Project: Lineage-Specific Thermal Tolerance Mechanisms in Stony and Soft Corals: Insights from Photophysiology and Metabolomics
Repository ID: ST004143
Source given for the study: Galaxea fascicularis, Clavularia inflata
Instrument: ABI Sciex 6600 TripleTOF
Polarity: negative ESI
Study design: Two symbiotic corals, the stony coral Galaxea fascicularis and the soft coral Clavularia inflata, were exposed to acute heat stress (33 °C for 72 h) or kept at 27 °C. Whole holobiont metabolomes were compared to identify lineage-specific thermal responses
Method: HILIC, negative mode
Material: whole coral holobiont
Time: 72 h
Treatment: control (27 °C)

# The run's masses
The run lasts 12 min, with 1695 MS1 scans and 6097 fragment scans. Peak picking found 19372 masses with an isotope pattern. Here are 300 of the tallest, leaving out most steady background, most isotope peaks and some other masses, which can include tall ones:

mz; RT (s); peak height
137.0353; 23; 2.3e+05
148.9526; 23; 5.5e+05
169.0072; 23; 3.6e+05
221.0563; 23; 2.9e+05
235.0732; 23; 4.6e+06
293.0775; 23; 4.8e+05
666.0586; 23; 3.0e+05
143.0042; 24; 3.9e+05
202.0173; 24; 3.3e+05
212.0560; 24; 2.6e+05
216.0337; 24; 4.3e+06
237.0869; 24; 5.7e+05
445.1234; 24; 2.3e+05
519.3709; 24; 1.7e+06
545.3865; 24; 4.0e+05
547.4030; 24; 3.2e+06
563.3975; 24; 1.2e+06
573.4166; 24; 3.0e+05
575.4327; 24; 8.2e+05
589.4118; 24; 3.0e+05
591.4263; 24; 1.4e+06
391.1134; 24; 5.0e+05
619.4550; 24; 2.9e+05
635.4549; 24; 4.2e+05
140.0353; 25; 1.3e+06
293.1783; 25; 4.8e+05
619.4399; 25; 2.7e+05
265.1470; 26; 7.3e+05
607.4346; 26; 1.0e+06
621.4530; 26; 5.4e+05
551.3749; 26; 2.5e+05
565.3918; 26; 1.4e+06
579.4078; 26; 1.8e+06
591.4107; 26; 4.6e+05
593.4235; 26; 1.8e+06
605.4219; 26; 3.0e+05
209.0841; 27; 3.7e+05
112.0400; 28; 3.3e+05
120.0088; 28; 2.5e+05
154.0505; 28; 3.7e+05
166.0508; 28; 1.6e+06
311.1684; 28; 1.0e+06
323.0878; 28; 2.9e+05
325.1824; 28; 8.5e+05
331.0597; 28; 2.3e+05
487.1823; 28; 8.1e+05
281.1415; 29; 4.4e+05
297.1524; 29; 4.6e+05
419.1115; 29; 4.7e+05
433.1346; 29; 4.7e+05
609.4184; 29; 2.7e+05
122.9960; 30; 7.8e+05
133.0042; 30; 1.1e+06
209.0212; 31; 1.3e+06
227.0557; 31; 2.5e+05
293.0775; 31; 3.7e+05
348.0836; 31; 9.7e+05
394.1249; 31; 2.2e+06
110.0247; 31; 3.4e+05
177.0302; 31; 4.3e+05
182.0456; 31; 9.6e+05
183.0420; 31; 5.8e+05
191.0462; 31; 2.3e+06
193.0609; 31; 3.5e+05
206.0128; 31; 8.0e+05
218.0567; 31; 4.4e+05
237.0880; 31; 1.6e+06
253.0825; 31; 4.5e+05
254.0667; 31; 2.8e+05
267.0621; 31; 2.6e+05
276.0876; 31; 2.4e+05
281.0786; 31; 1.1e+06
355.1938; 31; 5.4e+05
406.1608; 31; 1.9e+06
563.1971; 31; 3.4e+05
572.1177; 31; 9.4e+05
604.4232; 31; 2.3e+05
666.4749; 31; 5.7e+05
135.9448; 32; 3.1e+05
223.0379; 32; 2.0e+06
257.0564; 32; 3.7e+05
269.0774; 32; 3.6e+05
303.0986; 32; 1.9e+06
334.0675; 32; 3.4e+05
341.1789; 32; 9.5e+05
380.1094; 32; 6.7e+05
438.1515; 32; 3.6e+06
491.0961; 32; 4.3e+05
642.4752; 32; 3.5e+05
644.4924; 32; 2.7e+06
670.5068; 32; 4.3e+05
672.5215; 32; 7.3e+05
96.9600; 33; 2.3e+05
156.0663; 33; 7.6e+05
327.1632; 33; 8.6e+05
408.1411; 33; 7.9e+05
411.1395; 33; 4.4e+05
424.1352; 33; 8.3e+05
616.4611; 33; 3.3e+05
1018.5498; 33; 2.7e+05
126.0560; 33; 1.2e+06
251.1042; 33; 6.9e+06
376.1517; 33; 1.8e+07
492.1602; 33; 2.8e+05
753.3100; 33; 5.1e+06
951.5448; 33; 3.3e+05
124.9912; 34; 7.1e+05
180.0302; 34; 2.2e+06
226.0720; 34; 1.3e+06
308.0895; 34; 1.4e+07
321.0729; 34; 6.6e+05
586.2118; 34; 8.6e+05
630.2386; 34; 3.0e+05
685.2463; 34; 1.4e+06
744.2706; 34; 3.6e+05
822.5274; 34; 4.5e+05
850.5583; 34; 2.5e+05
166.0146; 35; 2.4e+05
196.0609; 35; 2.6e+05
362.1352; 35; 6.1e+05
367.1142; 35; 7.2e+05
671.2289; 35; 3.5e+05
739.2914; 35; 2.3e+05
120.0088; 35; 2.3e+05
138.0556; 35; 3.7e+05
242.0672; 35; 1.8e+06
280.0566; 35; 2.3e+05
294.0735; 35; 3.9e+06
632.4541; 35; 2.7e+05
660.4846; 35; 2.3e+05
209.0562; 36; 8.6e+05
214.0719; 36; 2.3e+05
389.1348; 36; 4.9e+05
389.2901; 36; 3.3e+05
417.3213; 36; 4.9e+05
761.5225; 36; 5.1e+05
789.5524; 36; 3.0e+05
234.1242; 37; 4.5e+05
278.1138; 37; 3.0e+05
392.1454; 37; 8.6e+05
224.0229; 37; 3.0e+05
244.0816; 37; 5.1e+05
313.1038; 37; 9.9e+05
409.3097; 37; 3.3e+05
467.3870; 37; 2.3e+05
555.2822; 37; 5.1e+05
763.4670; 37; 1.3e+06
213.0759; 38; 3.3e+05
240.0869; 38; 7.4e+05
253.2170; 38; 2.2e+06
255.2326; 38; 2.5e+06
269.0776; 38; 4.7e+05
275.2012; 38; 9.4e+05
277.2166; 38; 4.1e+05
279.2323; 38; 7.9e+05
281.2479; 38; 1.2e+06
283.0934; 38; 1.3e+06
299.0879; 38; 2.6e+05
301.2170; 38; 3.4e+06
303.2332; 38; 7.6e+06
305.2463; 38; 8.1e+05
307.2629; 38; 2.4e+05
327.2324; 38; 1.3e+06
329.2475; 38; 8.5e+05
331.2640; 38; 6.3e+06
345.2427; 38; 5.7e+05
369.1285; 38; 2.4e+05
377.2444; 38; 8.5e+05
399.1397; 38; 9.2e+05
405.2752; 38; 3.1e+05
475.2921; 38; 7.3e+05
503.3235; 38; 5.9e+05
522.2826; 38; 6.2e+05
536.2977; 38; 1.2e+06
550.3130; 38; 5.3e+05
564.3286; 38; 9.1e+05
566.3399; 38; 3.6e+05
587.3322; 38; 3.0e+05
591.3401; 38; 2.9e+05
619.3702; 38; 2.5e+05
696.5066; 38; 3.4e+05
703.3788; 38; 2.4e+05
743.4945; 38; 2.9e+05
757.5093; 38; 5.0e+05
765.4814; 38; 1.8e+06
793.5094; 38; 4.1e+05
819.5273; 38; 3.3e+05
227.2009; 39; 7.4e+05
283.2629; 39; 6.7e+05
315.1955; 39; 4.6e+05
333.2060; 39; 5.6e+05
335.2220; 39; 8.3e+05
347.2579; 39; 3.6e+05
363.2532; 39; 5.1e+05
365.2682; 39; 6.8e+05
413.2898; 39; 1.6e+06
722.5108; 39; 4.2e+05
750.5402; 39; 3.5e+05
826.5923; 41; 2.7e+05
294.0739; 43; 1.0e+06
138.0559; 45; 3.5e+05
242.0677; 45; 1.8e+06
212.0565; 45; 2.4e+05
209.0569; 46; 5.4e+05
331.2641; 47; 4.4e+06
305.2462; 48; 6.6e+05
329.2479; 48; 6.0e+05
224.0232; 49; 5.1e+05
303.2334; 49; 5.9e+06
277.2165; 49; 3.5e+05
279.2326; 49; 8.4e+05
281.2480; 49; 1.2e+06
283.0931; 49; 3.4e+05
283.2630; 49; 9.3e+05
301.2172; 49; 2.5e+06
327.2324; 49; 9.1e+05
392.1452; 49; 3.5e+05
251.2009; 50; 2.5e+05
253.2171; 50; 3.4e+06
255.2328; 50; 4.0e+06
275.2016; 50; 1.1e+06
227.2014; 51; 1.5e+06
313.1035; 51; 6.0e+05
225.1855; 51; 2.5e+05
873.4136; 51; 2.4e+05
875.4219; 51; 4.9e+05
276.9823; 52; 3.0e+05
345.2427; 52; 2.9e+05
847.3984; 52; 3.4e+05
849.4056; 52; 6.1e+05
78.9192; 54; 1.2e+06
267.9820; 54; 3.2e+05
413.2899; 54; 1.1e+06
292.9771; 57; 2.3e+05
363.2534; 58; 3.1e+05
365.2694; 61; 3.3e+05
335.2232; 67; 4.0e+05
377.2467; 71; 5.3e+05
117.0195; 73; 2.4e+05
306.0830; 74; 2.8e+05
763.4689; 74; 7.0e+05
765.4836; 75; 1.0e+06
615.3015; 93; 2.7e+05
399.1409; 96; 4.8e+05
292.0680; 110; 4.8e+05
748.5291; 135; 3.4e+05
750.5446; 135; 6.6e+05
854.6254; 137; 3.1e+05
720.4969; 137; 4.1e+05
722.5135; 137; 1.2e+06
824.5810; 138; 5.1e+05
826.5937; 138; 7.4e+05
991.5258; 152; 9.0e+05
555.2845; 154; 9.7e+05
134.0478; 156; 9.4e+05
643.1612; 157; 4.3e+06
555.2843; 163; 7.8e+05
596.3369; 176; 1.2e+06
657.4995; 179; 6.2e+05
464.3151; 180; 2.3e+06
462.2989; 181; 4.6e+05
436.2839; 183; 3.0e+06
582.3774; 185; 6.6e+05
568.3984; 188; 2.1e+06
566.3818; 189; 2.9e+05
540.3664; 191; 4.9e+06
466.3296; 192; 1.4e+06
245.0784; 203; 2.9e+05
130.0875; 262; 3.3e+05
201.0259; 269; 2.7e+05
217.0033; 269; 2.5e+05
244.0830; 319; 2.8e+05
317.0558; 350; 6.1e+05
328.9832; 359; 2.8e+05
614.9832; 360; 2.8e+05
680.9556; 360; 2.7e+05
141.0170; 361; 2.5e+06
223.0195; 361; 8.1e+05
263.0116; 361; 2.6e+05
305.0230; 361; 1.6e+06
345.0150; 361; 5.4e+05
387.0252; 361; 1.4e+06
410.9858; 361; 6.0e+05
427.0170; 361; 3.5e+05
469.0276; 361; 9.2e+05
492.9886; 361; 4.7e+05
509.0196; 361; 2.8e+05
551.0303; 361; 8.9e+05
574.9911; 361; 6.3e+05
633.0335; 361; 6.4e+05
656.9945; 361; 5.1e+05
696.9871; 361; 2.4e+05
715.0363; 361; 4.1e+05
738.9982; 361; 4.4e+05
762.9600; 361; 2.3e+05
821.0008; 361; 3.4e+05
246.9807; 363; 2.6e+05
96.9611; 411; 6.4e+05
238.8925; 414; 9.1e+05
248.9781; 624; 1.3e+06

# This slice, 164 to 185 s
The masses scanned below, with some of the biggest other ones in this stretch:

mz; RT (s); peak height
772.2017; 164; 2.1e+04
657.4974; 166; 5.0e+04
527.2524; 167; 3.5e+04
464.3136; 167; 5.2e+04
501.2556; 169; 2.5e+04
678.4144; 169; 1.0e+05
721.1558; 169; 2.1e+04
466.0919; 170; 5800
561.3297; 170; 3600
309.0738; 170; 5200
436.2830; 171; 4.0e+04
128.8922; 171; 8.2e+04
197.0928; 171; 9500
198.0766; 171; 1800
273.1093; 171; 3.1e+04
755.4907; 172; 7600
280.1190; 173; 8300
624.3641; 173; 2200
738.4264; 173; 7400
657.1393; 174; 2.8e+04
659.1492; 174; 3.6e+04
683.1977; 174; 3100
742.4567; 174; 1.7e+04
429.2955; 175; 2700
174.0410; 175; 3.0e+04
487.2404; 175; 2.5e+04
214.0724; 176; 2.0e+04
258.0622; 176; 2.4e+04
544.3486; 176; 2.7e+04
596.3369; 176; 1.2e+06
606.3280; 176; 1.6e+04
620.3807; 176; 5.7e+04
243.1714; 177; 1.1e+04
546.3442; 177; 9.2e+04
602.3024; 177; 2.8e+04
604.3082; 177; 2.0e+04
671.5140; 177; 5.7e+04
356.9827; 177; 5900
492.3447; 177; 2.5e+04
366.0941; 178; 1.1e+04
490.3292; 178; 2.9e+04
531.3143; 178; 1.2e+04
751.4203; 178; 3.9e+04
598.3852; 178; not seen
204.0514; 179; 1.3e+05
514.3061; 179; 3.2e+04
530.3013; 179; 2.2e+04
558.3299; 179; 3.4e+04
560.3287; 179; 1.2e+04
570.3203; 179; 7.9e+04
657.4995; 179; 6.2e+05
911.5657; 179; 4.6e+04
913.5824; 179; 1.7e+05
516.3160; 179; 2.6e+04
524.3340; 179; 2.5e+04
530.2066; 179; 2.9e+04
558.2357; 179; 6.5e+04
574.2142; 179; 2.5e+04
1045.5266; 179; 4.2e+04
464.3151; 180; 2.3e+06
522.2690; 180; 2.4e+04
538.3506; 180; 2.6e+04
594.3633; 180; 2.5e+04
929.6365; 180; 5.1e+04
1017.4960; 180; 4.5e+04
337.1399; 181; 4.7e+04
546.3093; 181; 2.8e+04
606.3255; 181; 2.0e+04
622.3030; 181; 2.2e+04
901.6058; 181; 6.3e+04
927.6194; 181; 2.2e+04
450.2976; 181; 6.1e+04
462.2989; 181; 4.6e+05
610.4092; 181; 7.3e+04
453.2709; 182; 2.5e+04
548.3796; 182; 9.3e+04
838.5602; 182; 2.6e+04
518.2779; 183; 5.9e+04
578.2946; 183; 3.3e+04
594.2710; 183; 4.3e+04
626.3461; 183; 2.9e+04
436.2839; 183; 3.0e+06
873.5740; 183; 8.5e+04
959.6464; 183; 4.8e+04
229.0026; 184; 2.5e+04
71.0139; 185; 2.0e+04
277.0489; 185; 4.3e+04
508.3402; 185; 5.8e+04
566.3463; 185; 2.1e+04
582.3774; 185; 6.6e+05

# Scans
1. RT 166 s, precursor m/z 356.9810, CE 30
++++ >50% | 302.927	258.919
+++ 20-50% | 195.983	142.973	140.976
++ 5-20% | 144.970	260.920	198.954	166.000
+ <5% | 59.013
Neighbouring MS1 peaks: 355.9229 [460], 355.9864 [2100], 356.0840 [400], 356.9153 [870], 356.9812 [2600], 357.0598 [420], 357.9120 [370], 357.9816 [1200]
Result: Unassigned.

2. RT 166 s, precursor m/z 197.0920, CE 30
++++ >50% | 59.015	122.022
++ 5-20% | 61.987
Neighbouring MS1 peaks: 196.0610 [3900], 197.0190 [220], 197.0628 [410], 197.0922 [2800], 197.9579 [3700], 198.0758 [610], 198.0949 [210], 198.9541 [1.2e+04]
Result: Tentative composition C9H13N2O3-.
Peak formulas, by exact mass:
  59.015 C2H3O2-

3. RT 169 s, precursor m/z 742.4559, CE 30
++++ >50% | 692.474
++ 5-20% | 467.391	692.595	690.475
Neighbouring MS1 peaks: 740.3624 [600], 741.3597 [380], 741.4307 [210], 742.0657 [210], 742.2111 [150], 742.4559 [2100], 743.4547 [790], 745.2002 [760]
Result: A weak lead: LPC 32:6, C40H70NO7P, [M+Cl]-.

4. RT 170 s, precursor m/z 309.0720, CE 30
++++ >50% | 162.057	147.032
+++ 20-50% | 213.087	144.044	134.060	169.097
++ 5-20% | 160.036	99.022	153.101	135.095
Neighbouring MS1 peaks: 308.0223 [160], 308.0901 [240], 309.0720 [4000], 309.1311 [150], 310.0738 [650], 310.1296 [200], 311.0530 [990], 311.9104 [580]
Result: Ranked ion formulas (unconfirmed): C13H13N2O7-, score 0.76. Top candidate: [M-H]- of C13H14N2O7. Under C13H13N2O7-: fragments: 162.057 C9H8NO2-, 144.044 C9H6NO-, 134.060 C8H8NO-, 99.022 C3H3N2O2-.

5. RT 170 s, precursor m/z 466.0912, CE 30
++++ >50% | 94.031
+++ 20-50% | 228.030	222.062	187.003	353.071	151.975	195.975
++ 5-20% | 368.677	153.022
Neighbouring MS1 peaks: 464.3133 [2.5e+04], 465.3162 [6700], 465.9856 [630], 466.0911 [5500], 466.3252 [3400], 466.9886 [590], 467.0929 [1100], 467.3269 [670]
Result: Ranked ion formulas (unconfirmed): C19H20N3O9S-, score 0.47; C20H21NO10P-, score 0.22.

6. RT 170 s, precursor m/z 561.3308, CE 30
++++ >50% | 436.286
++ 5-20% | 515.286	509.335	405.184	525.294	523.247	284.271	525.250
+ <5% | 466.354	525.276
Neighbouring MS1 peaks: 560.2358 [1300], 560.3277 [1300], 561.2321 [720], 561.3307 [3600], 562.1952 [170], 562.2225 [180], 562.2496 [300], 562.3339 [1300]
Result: Neutral losses: C2H6O to 515.286. Ranked ion formulas (unconfirmed): C34H45N2O5-, score 0.09.

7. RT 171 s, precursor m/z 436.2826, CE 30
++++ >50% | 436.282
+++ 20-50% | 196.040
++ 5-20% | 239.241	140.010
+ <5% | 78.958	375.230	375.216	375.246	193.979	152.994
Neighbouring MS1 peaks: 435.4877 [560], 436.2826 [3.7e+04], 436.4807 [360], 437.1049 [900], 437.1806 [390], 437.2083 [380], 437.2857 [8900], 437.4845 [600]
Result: Ion formula C21H43NO6P-; adduct and structure open.

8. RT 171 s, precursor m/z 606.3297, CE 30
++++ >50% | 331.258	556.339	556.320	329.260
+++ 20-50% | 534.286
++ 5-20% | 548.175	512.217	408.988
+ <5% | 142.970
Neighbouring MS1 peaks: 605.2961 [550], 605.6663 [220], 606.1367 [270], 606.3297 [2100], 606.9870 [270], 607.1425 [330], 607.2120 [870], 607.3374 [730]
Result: Tentative composition C27H52F3NO8P-. This ion alone may not settle the call.
Peak formulas, by exact mass:
  534.286 C23H44F3NO7P-

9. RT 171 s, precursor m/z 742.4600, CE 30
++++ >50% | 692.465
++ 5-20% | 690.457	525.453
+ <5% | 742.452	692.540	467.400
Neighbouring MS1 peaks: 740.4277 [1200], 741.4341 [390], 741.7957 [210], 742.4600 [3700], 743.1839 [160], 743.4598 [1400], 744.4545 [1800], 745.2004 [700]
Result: A weak lead: LPC 32:6, C40H70NO7P, [M+Cl]-. A better scan would help confirm this.

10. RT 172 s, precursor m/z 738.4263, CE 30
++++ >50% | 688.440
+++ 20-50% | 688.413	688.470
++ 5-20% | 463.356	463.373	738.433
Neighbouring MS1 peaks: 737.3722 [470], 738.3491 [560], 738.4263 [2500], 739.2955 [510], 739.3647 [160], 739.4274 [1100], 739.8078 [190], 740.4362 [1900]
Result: Tentative composition C40H66ClNO7P-. A better scan would help confirm this.

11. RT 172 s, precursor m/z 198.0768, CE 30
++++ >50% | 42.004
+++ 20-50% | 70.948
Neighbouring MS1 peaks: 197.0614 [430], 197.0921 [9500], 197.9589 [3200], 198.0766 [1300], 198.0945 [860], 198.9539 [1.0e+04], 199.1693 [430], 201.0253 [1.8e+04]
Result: Tentative composition C9H12NO4-. This ion alone may not settle the call. Some main peaks are unassigned, so the spectrum may be mixed. The spectrum may be mixed.

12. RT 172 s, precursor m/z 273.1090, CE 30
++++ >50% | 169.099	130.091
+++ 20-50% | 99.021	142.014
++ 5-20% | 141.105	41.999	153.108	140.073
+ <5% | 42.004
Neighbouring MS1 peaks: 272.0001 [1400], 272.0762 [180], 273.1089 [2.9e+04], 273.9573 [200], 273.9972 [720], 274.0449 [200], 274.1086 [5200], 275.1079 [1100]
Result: Tentative composition C11H17N2O6-. Likely class: Carboxylic acids and derivatives.
Peak formulas, by exact mass:
  41.999 CNO-
  99.021 C3H3N2O2-
  140.073 C7H10NO2-
  141.105 C7H13N2O-
  142.014 C5H4NO4-
  169.099 C8H13N2O2-

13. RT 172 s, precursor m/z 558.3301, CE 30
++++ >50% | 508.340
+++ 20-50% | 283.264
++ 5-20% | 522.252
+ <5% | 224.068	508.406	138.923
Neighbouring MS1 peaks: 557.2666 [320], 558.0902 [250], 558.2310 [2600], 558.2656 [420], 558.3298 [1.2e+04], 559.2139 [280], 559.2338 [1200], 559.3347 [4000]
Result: Likely the lipid LPC 18:0 (C26H54NO7P, [M+Cl]-).
Peak formulas, by exact mass:
  283.264 C18H35O2-

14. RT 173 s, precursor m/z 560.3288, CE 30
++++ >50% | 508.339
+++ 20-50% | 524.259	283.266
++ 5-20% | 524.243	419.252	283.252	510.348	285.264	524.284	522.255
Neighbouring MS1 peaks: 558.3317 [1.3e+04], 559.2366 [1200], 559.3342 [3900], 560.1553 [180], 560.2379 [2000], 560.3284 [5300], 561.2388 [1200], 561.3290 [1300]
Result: Likely the lipid LPC 18:0 (C26H54NO7P, [M+Cl]-). What was isolated is the M+2 isotope of that ion.

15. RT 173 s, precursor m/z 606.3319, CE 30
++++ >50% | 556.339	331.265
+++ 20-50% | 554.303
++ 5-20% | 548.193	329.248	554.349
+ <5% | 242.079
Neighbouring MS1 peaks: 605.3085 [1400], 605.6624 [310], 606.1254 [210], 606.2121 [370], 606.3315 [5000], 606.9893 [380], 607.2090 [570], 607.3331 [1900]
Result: Tentative composition C27H52F3NO8P-. This ion alone may not settle the call.

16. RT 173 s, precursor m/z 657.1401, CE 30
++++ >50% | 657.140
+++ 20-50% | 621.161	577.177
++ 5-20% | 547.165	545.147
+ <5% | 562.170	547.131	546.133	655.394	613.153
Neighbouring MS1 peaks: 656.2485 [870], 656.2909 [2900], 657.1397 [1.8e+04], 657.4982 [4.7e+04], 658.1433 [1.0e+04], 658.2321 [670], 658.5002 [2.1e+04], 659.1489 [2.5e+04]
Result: Neutral losses: HCl to 621.161. The spectrum may be mixed.

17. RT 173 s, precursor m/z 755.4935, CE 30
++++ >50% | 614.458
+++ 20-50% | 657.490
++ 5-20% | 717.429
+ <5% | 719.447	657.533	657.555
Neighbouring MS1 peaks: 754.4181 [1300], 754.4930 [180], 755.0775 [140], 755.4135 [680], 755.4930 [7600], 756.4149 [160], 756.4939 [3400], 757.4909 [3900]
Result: Ranked ion formulas (unconfirmed): C41H72ClN2O8-, score 0.16.

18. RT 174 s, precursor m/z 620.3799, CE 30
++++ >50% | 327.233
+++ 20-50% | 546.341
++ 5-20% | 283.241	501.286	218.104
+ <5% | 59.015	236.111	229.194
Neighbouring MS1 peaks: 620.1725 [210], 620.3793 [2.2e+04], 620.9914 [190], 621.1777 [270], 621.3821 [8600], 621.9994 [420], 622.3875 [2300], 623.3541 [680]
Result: Ranked ion formulas (unconfirmed): C34H54NO9-, score 0.40.

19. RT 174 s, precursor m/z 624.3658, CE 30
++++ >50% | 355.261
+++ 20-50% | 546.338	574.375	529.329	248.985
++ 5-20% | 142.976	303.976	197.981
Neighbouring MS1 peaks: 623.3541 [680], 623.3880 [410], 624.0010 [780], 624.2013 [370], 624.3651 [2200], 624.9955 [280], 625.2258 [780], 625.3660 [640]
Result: Ranked ion formulas (unconfirmed): C33H55NO8P-, score 0.54. Top candidate: [M-H]- of C33H56NO8P. Under C33H55NO8P-: fragments: 529.329 C28H50O7P-, 197.981 C3H5NO7P-, 142.976 CH4O6P-.

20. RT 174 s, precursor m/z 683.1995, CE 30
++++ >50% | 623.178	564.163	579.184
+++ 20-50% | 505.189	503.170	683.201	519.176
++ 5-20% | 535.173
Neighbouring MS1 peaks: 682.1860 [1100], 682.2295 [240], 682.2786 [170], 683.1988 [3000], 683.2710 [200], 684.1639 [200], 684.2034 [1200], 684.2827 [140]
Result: Neutral losses: C2H4O2 to 623.178. Ranked ion formulas (unconfirmed): C34H35O15-, score 0.26.

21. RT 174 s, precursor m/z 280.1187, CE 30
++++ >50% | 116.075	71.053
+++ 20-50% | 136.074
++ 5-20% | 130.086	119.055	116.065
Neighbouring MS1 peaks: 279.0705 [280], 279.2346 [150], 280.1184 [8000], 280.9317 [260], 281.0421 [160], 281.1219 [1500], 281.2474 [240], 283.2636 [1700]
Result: Tentative composition C14H18NO5-. Some main peaks are unassigned, so the spectrum may be mixed.

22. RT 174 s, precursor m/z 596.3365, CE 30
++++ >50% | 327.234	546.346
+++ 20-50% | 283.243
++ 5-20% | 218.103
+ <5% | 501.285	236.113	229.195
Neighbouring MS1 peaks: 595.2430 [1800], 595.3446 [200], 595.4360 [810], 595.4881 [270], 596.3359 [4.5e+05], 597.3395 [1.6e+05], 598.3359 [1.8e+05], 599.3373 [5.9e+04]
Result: Tentatively LDGCC 22:6, CCC=CCC=CCC=CCC=CCC=CCC=CCCC(=O)OCC(O)COC(OCC[N+](C)(C)C)C(=O)[O-] or a related isomer (C32H51NO7, [M+Cl]-).
Peak formulas, by exact mass:
  218.103 C9H16NO5-
  283.243 C21H31-
  327.234 C22H31O2-
  546.346 C31H48NO7-

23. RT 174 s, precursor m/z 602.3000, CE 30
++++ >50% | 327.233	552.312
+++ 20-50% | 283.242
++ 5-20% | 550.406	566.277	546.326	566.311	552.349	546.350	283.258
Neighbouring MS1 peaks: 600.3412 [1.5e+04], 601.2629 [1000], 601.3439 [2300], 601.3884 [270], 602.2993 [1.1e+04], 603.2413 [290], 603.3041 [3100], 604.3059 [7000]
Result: A weak lead: LPC 22:6, C30H50NO7P, [M+Cl]-.
Peak formulas, by exact mass:
  283.242 C21H31-
  566.277 C30H46ClNO5P-

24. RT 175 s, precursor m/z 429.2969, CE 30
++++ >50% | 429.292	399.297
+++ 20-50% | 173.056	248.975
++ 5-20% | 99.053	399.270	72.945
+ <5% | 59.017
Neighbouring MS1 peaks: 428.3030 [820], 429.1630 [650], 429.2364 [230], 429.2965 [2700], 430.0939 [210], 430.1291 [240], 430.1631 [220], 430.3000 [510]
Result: Ion formula C22H41N2O6-; adduct and structure open. A better scan would help confirm this.

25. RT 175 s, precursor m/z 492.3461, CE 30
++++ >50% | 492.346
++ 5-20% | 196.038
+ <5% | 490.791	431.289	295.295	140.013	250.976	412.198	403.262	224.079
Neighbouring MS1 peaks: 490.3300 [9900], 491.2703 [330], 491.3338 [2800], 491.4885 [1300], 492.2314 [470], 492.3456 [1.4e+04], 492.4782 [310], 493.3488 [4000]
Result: A weak lead: LPE O-20:1, C25H52NO6P, [M-H]-.

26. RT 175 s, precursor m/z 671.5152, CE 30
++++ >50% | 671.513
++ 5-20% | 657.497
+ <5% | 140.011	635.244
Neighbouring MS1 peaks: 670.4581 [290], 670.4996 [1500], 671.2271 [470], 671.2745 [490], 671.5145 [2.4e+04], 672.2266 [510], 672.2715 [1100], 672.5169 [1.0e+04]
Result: Ion C37H72N2O6P-, likely [M-H]- of C37H73N2O6P; structure open. Likely class: Sphingolipids.
Peak formulas, by exact mass:
  140.011 C2H7NO4P-
  657.497 C36H70N2O6P-
  671.513 precursor

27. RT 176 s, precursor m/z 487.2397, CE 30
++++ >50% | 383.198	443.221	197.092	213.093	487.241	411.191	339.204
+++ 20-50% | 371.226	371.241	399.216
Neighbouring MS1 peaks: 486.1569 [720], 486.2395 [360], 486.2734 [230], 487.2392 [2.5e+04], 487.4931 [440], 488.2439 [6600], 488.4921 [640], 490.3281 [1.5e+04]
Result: Ranked ion formulas (unconfirmed): C21H35N4O9-, score 0.11.

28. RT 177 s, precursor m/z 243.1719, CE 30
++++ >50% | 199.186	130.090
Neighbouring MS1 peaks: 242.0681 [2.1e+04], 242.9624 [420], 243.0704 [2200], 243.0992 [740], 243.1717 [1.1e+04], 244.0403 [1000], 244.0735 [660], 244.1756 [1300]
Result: Ion formula C12H23N2O3-; adduct and structure open. A better scan would help confirm this.

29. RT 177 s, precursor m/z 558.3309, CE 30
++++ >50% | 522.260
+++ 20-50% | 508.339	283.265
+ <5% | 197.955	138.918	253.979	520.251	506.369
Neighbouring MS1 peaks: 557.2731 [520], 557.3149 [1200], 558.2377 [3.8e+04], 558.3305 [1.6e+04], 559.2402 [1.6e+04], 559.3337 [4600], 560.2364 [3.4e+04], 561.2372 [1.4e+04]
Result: Tentative composition C26H54ClNO7P-. Some main peaks are unassigned, so the spectrum may be mixed. The spectrum may be mixed.

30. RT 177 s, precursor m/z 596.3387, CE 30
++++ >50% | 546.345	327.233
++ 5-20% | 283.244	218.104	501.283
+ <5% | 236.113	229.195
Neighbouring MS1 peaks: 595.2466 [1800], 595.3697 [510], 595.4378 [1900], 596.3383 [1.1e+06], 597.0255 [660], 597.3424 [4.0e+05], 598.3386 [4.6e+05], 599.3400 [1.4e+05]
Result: Tentatively LDGCC 22:6, CCC=CCC=CCC=CCC=CCC=CCC=CCCC(=O)OCC(O)COC(OCC[N+](C)(C)C)C(=O)[O-] or a related isomer (C32H51NO7, [M+Cl]-).
Peak formulas, by exact mass:
  218.104 C9H16NO5-
  283.244 C21H31-
  327.233 C22H31O2-
  546.345 C31H48NO7-

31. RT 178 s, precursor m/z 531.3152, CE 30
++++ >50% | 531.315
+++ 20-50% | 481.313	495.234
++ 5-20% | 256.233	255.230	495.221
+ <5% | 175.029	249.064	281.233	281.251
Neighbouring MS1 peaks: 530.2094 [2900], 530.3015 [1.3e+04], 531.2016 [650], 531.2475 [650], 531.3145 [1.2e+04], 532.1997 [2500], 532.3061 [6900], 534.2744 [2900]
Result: Ion formula C27H47O10-; adduct and structure open. A better scan would help confirm this.

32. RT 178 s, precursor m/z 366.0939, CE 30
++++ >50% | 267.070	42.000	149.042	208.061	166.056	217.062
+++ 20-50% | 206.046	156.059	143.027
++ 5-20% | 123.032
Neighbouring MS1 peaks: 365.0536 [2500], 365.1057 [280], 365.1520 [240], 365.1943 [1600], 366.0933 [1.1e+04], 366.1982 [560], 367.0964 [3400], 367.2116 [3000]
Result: Ranked ion formulas (unconfirmed): C16H20N3O3S2-, score 0.51; C13H21NO9P-, score 0.23. Top candidate: [M-H]- of C16H21N3O3S2. Under C16H20N3O3S2-: fragments: 217.062 C11H9N2O3-, 166.056 C5H12NO3S-, 156.059 C6H10N3S-, 149.042 C9H9S-, 123.032 C4H11S2-, 42.000 CNO-.

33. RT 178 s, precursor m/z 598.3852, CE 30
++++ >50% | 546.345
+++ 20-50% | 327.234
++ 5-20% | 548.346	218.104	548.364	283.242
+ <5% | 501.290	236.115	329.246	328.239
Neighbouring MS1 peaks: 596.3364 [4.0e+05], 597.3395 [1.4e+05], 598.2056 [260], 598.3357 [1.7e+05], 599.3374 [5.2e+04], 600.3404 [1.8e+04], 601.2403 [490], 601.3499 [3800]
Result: Ranked ion formulas (unconfirmed): C32H57NO7P-, score 0.54. Top candidate: [M-H]- of C32H58NO7P. Under C32H57NO7P-: assigned product ions: 548.346 C31H51NO5P-, 283.242 C21H31-.

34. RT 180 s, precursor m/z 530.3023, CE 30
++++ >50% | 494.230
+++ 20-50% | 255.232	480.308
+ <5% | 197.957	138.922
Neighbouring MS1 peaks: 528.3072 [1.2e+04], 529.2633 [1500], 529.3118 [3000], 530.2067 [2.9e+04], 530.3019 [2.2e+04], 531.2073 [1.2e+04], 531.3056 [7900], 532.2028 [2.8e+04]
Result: Ion formula C24H50ClNO7P-; adduct and structure open. Some main peaks are unassigned, so the spectrum may be mixed. The spectrum may be mixed.

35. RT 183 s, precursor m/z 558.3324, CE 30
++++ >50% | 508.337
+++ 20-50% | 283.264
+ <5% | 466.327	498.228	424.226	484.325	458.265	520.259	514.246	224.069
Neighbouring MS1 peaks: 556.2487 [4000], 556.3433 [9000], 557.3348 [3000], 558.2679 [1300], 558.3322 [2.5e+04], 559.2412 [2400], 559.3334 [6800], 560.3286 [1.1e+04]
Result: Likely the lipid LPC 18:0 (C26H54NO7P, [M+Cl]-).
Peak formulas, by exact mass:
  283.264 C18H35O2-

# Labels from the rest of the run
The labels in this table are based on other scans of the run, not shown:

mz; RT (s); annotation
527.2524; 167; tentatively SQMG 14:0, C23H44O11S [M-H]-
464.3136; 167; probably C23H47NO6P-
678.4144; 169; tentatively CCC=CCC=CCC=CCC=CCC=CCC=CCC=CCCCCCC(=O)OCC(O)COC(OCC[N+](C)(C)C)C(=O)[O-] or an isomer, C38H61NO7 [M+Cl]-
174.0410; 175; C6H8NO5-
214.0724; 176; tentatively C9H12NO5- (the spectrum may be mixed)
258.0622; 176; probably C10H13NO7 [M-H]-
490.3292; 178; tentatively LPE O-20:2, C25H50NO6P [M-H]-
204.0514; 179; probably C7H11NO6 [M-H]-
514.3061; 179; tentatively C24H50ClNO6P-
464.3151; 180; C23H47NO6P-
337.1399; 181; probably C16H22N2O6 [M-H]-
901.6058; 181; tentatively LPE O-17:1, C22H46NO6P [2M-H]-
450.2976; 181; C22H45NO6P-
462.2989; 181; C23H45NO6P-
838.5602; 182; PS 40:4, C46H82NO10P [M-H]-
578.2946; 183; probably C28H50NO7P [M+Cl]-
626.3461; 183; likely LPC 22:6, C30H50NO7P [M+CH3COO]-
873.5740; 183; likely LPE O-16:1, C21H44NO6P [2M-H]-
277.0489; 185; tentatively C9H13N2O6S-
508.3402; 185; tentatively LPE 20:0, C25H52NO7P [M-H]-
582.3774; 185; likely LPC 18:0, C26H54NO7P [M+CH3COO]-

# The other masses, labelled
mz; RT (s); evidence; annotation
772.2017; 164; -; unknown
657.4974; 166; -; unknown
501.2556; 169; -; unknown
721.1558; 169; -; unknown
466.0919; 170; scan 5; unknown
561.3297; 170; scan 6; unknown
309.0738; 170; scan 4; unknown
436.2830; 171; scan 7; probably C21H43NO6P-
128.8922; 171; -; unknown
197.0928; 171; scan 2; tentatively C9H13N2O3-
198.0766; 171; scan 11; tentatively C9H12NO4- (the spectrum may be mixed)
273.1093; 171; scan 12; tentatively C11H17N2O6-
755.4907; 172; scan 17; unknown
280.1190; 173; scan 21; tentatively C14H18NO5- (the spectrum may be mixed)
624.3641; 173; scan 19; unknown
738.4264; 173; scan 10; tentatively C40H66ClNO7P-
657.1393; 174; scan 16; unknown
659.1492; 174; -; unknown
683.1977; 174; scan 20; unknown
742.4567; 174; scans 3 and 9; tentatively LPC 32:6, C40H70NO7P [M+Cl]-
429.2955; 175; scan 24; probably C22H41N2O6-
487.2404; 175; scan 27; unknown
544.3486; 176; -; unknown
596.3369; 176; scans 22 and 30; tentatively LDGCC 22:6 or an isomer, C32H51NO7 [M+Cl]-
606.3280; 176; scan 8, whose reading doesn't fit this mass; unknown
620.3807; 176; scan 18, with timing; probably [M+CH3COO]- of the molecule that gives 596.3369 (tentatively LDGCC 22:6 or an isomer)
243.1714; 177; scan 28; probably C12H23N2O3-
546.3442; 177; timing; probably an in-source fragment of the molecule that gives 596.3369 (tentatively LDGCC 22:6 or an isomer)
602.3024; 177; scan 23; tentatively LPC 22:6, C30H50NO7P [M+Cl]-
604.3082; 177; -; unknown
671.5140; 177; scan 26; probably C37H73N2O6P [M-H]-
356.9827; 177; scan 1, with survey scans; probably an isotope peak of 354.9872
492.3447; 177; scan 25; tentatively LPE O-20:1, C25H52NO6P [M-H]-
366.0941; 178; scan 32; unknown
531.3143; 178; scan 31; probably C27H47O10-
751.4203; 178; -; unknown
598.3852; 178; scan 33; unknown
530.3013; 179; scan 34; probably C24H50ClNO7P- (the spectrum may be mixed)
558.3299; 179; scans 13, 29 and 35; likely LPC 18:0, C26H54NO7P [M+Cl]-
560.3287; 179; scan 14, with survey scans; probably an isotope peak of 558.3299
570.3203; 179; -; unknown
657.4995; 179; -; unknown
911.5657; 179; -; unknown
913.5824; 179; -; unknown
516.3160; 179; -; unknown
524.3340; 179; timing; probably [M+CH3COO]- of the molecule that gives 464.3151 (C23H48NO6P)
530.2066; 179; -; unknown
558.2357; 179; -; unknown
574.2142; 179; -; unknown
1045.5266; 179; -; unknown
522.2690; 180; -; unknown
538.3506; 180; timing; probably [M+CH3COO]- of the molecule that gives 514.3061 (tentatively C24H50NO6P)
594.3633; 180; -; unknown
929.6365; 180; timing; probably [2M-H]- of the molecule that gives 464.3151 (C23H48NO6P)
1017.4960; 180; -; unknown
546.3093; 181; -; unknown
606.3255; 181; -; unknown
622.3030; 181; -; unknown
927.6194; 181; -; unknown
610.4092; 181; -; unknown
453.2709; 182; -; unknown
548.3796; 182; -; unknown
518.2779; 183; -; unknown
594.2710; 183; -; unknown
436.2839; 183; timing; probably [M-H]- of the molecule that gives 873.5740 (likely LPE O-16:1)
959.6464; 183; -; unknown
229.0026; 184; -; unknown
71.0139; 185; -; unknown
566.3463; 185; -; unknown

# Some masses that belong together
- At 176 s, 3 masses probably come from one molecule, tentatively LDGCC 22:6 or an isomer (C32H51NO7): 596.3369 [M+Cl]-, 620.3807 [M+CH3COO]- and 546.3442 fragment.
- At 179 s, 2 masses probably come from one molecule, C24H50NO6P: 514.3061 [M+Cl]- and 538.3506 [M+CH3COO]-.
- At 180 s, 3 masses probably come from one molecule, C23H48NO6P: 464.3151 [M-H]-, 524.3340 [M+CH3COO]- and 929.6365 [2M-H]-.
- At 183 s, 2 masses probably come from one molecule, likely LPE O-16:1 (C21H44NO6P): 873.5740 [2M-H]- and 436.2839 [M-H]-.